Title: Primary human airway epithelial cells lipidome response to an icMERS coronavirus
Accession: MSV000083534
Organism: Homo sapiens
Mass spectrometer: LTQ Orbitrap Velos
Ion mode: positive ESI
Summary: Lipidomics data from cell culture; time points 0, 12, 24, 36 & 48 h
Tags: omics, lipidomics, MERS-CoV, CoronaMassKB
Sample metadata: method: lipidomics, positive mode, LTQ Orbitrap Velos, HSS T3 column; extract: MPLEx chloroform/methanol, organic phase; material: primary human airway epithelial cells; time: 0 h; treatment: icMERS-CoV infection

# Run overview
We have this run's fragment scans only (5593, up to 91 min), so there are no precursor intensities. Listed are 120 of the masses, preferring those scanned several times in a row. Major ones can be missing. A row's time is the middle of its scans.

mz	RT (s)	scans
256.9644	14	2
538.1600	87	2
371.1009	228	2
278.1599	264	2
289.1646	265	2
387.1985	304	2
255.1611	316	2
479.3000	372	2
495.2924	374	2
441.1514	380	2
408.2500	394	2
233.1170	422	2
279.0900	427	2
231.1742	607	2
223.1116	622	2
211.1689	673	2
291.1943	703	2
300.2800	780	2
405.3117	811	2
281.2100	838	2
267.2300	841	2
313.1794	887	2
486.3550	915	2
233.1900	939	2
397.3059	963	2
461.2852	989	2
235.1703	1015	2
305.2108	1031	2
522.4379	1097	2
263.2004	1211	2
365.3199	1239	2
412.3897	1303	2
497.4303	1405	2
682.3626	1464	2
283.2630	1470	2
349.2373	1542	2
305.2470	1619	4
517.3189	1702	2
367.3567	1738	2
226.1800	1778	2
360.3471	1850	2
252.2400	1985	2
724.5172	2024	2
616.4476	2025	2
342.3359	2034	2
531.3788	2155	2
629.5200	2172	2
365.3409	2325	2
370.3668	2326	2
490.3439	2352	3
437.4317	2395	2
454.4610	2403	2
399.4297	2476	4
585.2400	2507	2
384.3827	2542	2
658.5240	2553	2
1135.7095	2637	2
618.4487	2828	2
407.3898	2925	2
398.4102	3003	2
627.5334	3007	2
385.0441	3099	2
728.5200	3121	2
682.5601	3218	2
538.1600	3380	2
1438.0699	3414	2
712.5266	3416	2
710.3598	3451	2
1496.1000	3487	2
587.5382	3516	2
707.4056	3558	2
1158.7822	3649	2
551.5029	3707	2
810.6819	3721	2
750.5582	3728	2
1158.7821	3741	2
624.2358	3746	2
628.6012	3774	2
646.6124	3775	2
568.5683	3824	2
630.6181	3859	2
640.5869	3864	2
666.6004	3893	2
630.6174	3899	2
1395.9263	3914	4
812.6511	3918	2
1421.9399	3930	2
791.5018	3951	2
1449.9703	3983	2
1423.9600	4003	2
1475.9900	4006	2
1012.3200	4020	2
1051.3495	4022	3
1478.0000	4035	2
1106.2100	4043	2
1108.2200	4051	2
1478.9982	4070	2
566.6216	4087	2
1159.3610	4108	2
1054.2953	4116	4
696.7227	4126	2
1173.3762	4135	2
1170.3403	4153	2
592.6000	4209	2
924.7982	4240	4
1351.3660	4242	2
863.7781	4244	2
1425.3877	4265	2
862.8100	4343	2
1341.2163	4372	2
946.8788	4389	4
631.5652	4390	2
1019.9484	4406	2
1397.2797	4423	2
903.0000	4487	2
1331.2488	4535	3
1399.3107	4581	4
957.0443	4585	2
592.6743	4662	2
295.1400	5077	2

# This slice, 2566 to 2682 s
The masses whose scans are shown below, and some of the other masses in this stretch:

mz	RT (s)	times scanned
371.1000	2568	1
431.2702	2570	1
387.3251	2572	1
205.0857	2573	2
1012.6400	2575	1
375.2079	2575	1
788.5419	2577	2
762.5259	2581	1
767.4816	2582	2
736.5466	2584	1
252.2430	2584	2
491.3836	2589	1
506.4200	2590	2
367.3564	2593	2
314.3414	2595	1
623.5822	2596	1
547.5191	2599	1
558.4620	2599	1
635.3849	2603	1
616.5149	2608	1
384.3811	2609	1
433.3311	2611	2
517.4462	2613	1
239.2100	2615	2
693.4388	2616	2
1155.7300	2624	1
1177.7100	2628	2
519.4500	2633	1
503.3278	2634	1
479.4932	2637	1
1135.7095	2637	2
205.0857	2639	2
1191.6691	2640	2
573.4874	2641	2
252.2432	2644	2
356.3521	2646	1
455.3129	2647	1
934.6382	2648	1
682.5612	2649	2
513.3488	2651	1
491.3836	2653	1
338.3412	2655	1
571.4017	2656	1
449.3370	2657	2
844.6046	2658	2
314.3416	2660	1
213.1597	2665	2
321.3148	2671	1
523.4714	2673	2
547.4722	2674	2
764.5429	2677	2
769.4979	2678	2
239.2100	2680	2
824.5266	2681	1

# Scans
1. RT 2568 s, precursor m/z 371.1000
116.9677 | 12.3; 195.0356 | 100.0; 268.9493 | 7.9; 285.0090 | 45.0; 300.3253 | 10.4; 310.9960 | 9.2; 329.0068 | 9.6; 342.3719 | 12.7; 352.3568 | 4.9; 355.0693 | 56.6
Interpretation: Likely siloxane background ion. (p = 0.95)

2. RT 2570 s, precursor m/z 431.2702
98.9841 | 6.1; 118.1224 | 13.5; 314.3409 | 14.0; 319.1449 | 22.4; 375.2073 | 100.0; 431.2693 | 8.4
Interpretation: Neutral losses: C4H8 to 375.2073. Small ions: 118.1224 C6H16NO+. No formula scored well. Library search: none.

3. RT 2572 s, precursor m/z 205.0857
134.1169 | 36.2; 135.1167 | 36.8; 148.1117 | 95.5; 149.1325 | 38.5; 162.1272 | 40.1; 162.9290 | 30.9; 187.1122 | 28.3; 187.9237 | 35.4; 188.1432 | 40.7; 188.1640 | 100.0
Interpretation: Best ion formula, uncertain: C12H13O3+. This spectrum alone may not be enough to confirm it.

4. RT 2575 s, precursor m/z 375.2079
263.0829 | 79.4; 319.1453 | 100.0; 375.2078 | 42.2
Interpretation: Best ion formula, uncertain: C22H32O3P+. (p = 0.64). Class: Benzene and substituted derivatives.
Chance of each structure for C22H31O3P [M+H]+:
bis(2-tert-butyl-4-methylphenyl) hydrogen phosphite, Cc1ccc(OP(O)Oc2ccc(C)cc2C(C)(C)C)c(C(C)(C)C)c1, p=7%
bis(4-tert-butyl-2-methylphenyl) hydrogen phosphite, Cc1cc(C(C)(C)C)ccc1OP(O)Oc1ccc(C(C)(C)C)cc1C, p=5%
other, p=88%
Peaks:
375.2078 C22H32O3P+ precursor
319.1453 C18H24O3P+ (loss of C4H8)
263.0829 C14H16O3P+

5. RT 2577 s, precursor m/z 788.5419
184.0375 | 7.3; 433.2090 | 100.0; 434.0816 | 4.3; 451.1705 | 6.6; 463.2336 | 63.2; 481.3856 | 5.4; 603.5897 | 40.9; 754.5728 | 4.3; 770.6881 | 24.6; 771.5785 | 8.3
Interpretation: Best ion formula, uncertain: C42H79NO10P+. (p = 0.69).
Peaks:
463.2336 C21H38NO8P+•
451.1705 C19H32O10P+
184.0375 C4H11NO5P+

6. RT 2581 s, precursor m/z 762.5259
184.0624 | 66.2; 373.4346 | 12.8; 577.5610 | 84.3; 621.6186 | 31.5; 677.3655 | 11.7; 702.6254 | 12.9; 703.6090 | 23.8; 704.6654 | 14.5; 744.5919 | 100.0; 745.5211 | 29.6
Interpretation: The ion is C40H77NO10P+. Another ion of the same compound would help confirm this. Some main peaks are unassigned, so the spectrum may be mixed.

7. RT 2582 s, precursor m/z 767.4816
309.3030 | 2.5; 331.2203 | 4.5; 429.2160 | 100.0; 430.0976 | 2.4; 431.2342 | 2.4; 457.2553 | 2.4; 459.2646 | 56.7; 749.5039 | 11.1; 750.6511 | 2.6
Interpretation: The ion is C40H73NaO10P+. This scan alone may not settle the call.

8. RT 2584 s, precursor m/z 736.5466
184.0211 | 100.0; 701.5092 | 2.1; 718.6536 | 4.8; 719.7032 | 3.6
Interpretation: Candidate ion formulas, none certain: C39H79NO9P+ 0.34. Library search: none.

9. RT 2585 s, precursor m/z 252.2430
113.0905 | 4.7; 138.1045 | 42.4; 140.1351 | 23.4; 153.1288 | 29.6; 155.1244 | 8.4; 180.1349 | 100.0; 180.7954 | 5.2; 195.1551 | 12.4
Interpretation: The ion is C15H30N3+. This scan alone may not settle the call. Some main peaks are unassigned, so the spectrum may be mixed.

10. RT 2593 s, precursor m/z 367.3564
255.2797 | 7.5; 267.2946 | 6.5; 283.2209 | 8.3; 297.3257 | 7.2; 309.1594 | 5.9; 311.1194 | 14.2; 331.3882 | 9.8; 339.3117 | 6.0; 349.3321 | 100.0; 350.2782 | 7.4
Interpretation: Best ion formula, uncertain: C24H47O2+. Some main peaks are unassigned, so the spectrum may be mixed.

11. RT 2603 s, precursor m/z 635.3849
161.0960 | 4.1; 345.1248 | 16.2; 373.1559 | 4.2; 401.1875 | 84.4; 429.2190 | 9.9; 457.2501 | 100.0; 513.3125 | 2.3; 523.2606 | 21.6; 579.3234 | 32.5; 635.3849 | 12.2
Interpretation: Neutral losses: C4H8 to 579.3234. Candidate ion formulas, none certain: C39H56O5P+ 0.50. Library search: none.

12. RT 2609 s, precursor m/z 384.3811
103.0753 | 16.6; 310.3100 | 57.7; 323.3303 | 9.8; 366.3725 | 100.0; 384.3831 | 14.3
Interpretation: A weak lead: NAE 22:0, C24H49NO2, [M+H]+. (p = 0.52).
Peaks:
384.3831 C24H50NO2+ precursor
366.3725 C24H48NO+ (loss of H2O)
323.3303 C22H43O+ (loss of C2H7NO)
310.3100 C20H40NO+ (loss of C4H10O)
103.0753 C5H11O2+

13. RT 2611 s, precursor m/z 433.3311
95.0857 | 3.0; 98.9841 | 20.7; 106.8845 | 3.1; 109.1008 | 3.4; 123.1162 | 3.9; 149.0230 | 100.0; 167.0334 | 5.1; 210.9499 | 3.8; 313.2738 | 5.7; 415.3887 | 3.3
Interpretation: Best ion formula, uncertain: C27H45O4+. (p = 0.87).
Peaks:
313.2738 C19H37O3+
167.0334 C8H7O4+
149.0230 C8H5O3+

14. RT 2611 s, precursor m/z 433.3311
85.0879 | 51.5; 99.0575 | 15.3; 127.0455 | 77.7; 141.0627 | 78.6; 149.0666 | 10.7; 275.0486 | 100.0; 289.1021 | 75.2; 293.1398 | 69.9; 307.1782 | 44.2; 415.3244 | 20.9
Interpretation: Best ion formula, uncertain: C27H45O4+. This scan alone may not settle the call. Some main peaks are unassigned, so the spectrum may be mixed.

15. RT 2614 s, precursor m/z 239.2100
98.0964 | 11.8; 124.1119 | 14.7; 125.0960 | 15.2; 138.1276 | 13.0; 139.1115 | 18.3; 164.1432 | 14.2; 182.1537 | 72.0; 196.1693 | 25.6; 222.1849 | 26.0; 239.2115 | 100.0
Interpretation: C14H27N2O+; most likely C14H26N2O as [M+H]+. No structure assigned. (p = 0.72).
Peaks:
239.2115 C14H27N2O+ precursor
222.1849 C14H24NO+ (loss of NH3)
196.1693 C12H22NO+ (loss of C2H5N)
182.1537 C11H20NO+ (loss of C3H7N)
164.1432 C11H18N+ (loss of C3H9NO)
139.1115 C9H15O+
138.1276 C9H16N+
125.0960 C8H13O+
124.1119 C8H14N+
98.0964 C6H12N+

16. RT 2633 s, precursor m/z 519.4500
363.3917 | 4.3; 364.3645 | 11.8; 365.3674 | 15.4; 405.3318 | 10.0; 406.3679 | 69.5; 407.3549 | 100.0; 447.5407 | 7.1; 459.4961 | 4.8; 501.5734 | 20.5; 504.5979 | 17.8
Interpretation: Candidate ion formulas, none certain: C32H59N2O3+ 0.13. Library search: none.

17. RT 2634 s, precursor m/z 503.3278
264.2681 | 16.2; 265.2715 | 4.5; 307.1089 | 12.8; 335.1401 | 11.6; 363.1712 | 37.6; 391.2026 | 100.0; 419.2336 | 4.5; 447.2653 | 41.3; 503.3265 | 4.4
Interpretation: Tentatively bis(2,4-ditert-butylphenyl) ethyl phosphate, CCOP(=O)(Oc1ccc(C(C)(C)C)cc1C(C)(C)C)Oc1ccc(C(C)(C)C)cc1C(C)(C)C (C30H47O4P, [M+H]+). (p = 0.52).
Chance of each structure for C30H47O4P [M+H]+:
bis(2,4-ditert-butylphenyl) ethyl phosphate, CCOP(=O)(Oc1ccc(C(C)(C)C)cc1C(C)(C)C)Oc1ccc(C(C)(C)C)cc1C(C)(C)C, p=52%
other, p=48%
Peaks:
503.3265 C30H48O4P+ precursor
447.2653 C26H40O4P+ (loss of C4H8)
419.2336 C24H36O4P+ (loss of C6H12)
391.2026 C22H32O4P+
363.1712 C20H28O4P+
335.1401 C18H24O4P+
307.1089 C16H20O4P+

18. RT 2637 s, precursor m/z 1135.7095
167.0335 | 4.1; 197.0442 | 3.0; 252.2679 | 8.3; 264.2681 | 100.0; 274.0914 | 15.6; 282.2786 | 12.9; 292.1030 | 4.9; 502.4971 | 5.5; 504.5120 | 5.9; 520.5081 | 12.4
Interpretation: [M+H-H2O]+ of C57H104N2O21; a weak lead is GM3 d18:1/16:0, CCCCCCCCCCCCCC=CC(O)C(COC1OC(CO)C(OC2OC(CO)C(O)C(OC3(C(=O)O)CC(O)C(NC(C)=O)C(C(O)C(O)CO)O3)C2O)C(O)C1O)NC(=O)CCCCCCCCCCCCCCC or something close to it. (p = 0.51). Class: Sphingolipids.
Chance of each structure for C57H104N2O21 [M+H-H2O]+:
GM3 d18:1/16:0, CCCCCCCCCCCCCC=CC(O)C(COC1OC(CO)C(OC2OC(CO)C(O)C(OC3(C(=O)O)CC(O)C(NC(C)=O)C(C(O)C(O)CO)O3)C2O)C(O)C1O)NC(=O)CCCCCCCCCCCCCCC, p=25%
other, p=75%
Peaks:
504.5120 C34H66NO+
502.4971 C34H64NO+
292.1030 C11H18NO8+
282.2786 C18H36NO+
274.0914 C11H16NO7+
264.2681 C18H34N+
252.2679 C17H34N+
167.0335 C8H7O4+

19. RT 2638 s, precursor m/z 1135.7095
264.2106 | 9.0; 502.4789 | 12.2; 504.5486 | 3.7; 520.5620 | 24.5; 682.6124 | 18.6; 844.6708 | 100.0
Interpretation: C57H103N2O20+; most likely C57H104N2O21 as [M+H-H2O]+. No structure assigned. This scan alone may not settle the call. (p = 0.75).
Chance of each structure for C57H104N2O21 [M+H-H2O]+:
GM3 d18:1/16:0, CCCCCCCCCCCCCC=CC(O)C(COC1OC(CO)C(OC2OC(CO)C(O)C(OC3(C(=O)O)CC(O)C(NC(C)=O)C(C(O)C(O)CO)O3)C2O)C(O)C1O)NC(=O)CCCCCCCCCCCCCCC, p=21%
other, p=79%
Peaks:
682.6124 C45H80NO3+

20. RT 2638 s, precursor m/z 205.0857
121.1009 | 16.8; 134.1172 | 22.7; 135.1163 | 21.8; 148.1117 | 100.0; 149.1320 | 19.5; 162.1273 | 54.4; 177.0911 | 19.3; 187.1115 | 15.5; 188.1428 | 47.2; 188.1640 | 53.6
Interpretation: Best ion formula, uncertain: C12H13O3+. This spectrum alone may not be enough to confirm it.

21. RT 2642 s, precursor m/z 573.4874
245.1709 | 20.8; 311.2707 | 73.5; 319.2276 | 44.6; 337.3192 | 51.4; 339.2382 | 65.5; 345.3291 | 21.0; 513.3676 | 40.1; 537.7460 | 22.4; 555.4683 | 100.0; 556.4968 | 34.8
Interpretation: Best ion formula, uncertain: C37H65O4+.

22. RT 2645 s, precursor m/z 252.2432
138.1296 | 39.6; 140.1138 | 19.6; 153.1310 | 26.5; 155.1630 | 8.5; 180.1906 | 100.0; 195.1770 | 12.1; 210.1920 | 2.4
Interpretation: The ion is C15H30N3+. This scan alone may not settle the call. Some main peaks are unassigned, so the spectrum may be mixed.

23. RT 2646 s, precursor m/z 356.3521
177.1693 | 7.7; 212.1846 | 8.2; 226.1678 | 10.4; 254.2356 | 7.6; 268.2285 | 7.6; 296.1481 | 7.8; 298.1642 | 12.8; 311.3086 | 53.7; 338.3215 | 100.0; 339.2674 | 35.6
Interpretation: Best ion formula, uncertain: C22H46NO2+.

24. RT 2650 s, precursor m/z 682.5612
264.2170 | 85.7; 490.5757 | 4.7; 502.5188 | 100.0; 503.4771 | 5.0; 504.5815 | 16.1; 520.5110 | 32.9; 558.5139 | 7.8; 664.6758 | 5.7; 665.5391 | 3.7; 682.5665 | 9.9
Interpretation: Likely inorganic or metal-containing ion. (p = 0.80)

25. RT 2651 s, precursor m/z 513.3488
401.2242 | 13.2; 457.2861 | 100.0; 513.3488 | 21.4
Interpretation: Best ion formula, uncertain: C32H50O3P+. (p = 0.72).
Chance of each structure for C32H49O3P [M+H]+:
CC(C)COp1oc2c(C(C)(C)C)cc(C(C)(C)C)cc2c2cc(C(C)(C)C)cc(C(C)(C)C)c2o1, p=12%
CCCCOp1oc2c(C(C)(C)C)cc(C(C)(C)C)cc2c2cc(C(C)(C)C)cc(C(C)(C)C)c2o1 (in silico), p=8%
CC(C)COp1oc2c(CC(C)C)cc(CC(C)C)cc2c2cc(CC(C)C)cc(CC(C)C)c2o1, p=4%
other, p=76%
Peaks:
513.3488 C32H50O3P+ precursor
457.2861 C28H42O3P+ (loss of C4H8)
401.2242 C24H34O3P+

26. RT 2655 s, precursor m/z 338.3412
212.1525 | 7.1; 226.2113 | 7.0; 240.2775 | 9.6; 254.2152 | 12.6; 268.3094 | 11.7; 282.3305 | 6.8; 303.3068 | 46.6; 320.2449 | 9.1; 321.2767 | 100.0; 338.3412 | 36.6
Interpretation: Best ion formula, uncertain: C22H44NO+. Another ion of the same compound would help confirm this. Some main peaks are unassigned, so the spectrum may be mixed.

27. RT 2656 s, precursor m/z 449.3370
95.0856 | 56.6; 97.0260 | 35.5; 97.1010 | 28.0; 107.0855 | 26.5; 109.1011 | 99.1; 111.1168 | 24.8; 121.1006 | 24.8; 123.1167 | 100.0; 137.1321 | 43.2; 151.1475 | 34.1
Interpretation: Candidate ion formulas, none certain: C26H45N2O4+ 0.57. Top candidate: [M+H]+ of C26H44N2O4. Assuming C26H45N2O4+: fragment formulas: 151.1475 C11H19+, 137.1321 C10H17+, 123.1167 C9H15+, 121.1006 C9H13+, 111.1168 C8H15+, 109.1011 C8H13+, 107.0855 C8H11+, 97.1010 C7H13+, 95.0856 C7H11+. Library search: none.

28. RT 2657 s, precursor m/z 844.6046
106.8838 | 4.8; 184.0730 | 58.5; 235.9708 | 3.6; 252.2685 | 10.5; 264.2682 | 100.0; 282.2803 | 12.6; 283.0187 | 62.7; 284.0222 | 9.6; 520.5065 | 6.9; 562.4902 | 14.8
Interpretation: Best ion formula, uncertain: C46H87NO10P+. (p = 0.79).
Peaks:
520.5065 C34H66NO2+
264.2682 C18H34N+
252.2685 C17H34N+
184.0730 C5H15NO4P+

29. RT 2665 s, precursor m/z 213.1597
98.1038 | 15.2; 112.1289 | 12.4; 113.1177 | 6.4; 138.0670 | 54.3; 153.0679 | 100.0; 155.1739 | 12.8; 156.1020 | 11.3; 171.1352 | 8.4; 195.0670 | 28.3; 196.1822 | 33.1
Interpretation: The ion is C11H21N2O2+. This scan alone may not settle the call. Some main peaks are unassigned, so the spectrum may be mixed.

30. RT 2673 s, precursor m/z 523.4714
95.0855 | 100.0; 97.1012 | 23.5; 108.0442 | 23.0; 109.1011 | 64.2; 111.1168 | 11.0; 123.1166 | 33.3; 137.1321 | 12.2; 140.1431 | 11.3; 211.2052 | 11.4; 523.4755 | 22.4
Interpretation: Best ion formula, uncertain: C33H63O4+.
Peaks:
523.4755 C33H63O4+ precursor
211.2052 C14H27O+
137.1321 C10H17+
123.1166 C9H15+
111.1168 C8H15+
109.1011 C8H13+
97.1012 C7H13+
95.0855 C7H11+

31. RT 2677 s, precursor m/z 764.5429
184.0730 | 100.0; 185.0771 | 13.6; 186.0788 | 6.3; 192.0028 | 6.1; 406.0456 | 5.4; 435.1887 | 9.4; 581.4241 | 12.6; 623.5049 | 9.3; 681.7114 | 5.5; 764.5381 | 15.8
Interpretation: Probably PS 34:0, C40H78NO10P, as [M+H]+. (p = 0.77).
Peaks:
764.5381 C40H79NO10P+ precursor
184.0730 C5H15NO4P+

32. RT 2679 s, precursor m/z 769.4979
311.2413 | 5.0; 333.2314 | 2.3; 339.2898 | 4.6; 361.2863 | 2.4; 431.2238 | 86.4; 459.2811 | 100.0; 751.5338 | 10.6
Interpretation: Best ion formula, uncertain: C40H75NaO10P+. Another ion of the same compound would help confirm this.

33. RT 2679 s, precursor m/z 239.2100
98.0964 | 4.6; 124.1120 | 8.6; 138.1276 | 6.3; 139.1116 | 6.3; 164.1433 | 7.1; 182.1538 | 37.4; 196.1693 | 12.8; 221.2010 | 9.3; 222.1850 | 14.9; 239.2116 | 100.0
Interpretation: C14H27N2O+; most likely C14H26N2O as [M+H]+. No structure assigned. (p = 0.72).
Peaks:
239.2116 C14H27N2O+ precursor
222.1850 C14H24NO+ (loss of NH3)
221.2010 C14H25N2+ (loss of H2O)
196.1693 C12H22NO+ (loss of C2H5N)
182.1538 C11H20NO+ (loss of C3H7N)
164.1433 C11H18N+ (loss of C3H9NO)
139.1116 C9H15O+
138.1276 C9H16N+
124.1120 C8H14N+
98.0964 C6H12N+

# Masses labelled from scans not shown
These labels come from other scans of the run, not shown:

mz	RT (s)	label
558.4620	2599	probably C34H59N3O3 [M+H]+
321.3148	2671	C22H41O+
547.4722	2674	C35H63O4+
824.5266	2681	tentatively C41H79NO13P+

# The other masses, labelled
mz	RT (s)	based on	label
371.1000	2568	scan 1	probably a siloxane background ion
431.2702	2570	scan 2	unknown
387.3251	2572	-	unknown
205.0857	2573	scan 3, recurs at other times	tentatively C12H13O3+ (perhaps background, or a peak's tail)
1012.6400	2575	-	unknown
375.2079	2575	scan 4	tentatively C22H32O3P+
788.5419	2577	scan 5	tentatively C42H79NO10P+
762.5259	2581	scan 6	probably C40H77NO10P+ (the spectrum may be mixed)
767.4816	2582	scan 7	probably C40H73NaO10P+
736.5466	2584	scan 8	unknown
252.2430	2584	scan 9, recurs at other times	probably C15H30N3+ (the spectrum may be mixed) (perhaps background, or a peak's tail)
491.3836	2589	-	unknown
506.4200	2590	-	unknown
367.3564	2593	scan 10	tentatively C24H47O2+ (the spectrum may be mixed)
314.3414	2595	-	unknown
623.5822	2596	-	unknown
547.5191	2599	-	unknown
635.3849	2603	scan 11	unknown
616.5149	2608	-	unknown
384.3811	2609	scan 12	tentatively NAE 22:0, C24H49NO2 [M+H]+
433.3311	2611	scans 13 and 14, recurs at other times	tentatively C27H45O4+ (perhaps background, or a peak's tail)
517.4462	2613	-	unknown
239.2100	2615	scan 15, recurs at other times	probably C14H26N2O [M+H]+ (perhaps background, or a peak's tail)
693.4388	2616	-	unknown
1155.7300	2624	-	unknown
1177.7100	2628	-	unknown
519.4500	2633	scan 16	unknown
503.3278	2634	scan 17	tentatively bis(2,4-ditert-butylphenyl) ethyl phosphate, C30H47O4P [M+H]+, usually a lab contaminant
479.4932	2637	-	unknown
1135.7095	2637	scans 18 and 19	tentatively GM3 d18:1/16:0 or an isomer, C57H104N2O21 [M+H-H2O]+
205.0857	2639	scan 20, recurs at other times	tentatively C12H13O3+ (perhaps background, or a peak's tail)
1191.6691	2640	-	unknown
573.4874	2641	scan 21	tentatively C37H65O4+
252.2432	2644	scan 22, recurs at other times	probably C15H30N3+ (the spectrum may be mixed) (perhaps background, or a peak's tail)
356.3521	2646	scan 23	tentatively C22H46NO2+
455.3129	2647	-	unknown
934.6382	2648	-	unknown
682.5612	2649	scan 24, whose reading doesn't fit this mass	unknown
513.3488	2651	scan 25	tentatively C32H50O3P+
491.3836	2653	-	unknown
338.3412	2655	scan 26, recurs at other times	tentatively C22H44NO+ (the spectrum may be mixed) (perhaps background, or a peak's tail)
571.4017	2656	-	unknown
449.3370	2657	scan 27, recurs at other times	unknown (perhaps background, or a peak's tail)
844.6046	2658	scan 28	tentatively C46H87NO10P+
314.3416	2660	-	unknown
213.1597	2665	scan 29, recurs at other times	probably C11H21N2O2+ (the spectrum may be mixed) (perhaps background, or a peak's tail)
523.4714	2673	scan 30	tentatively C33H63O4+
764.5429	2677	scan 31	likely PS 34:0, C40H78NO10P [M+H]+
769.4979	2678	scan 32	tentatively C40H75NaO10P+
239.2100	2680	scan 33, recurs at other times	probably C14H26N2O [M+H]+ (perhaps background, or a peak's tail)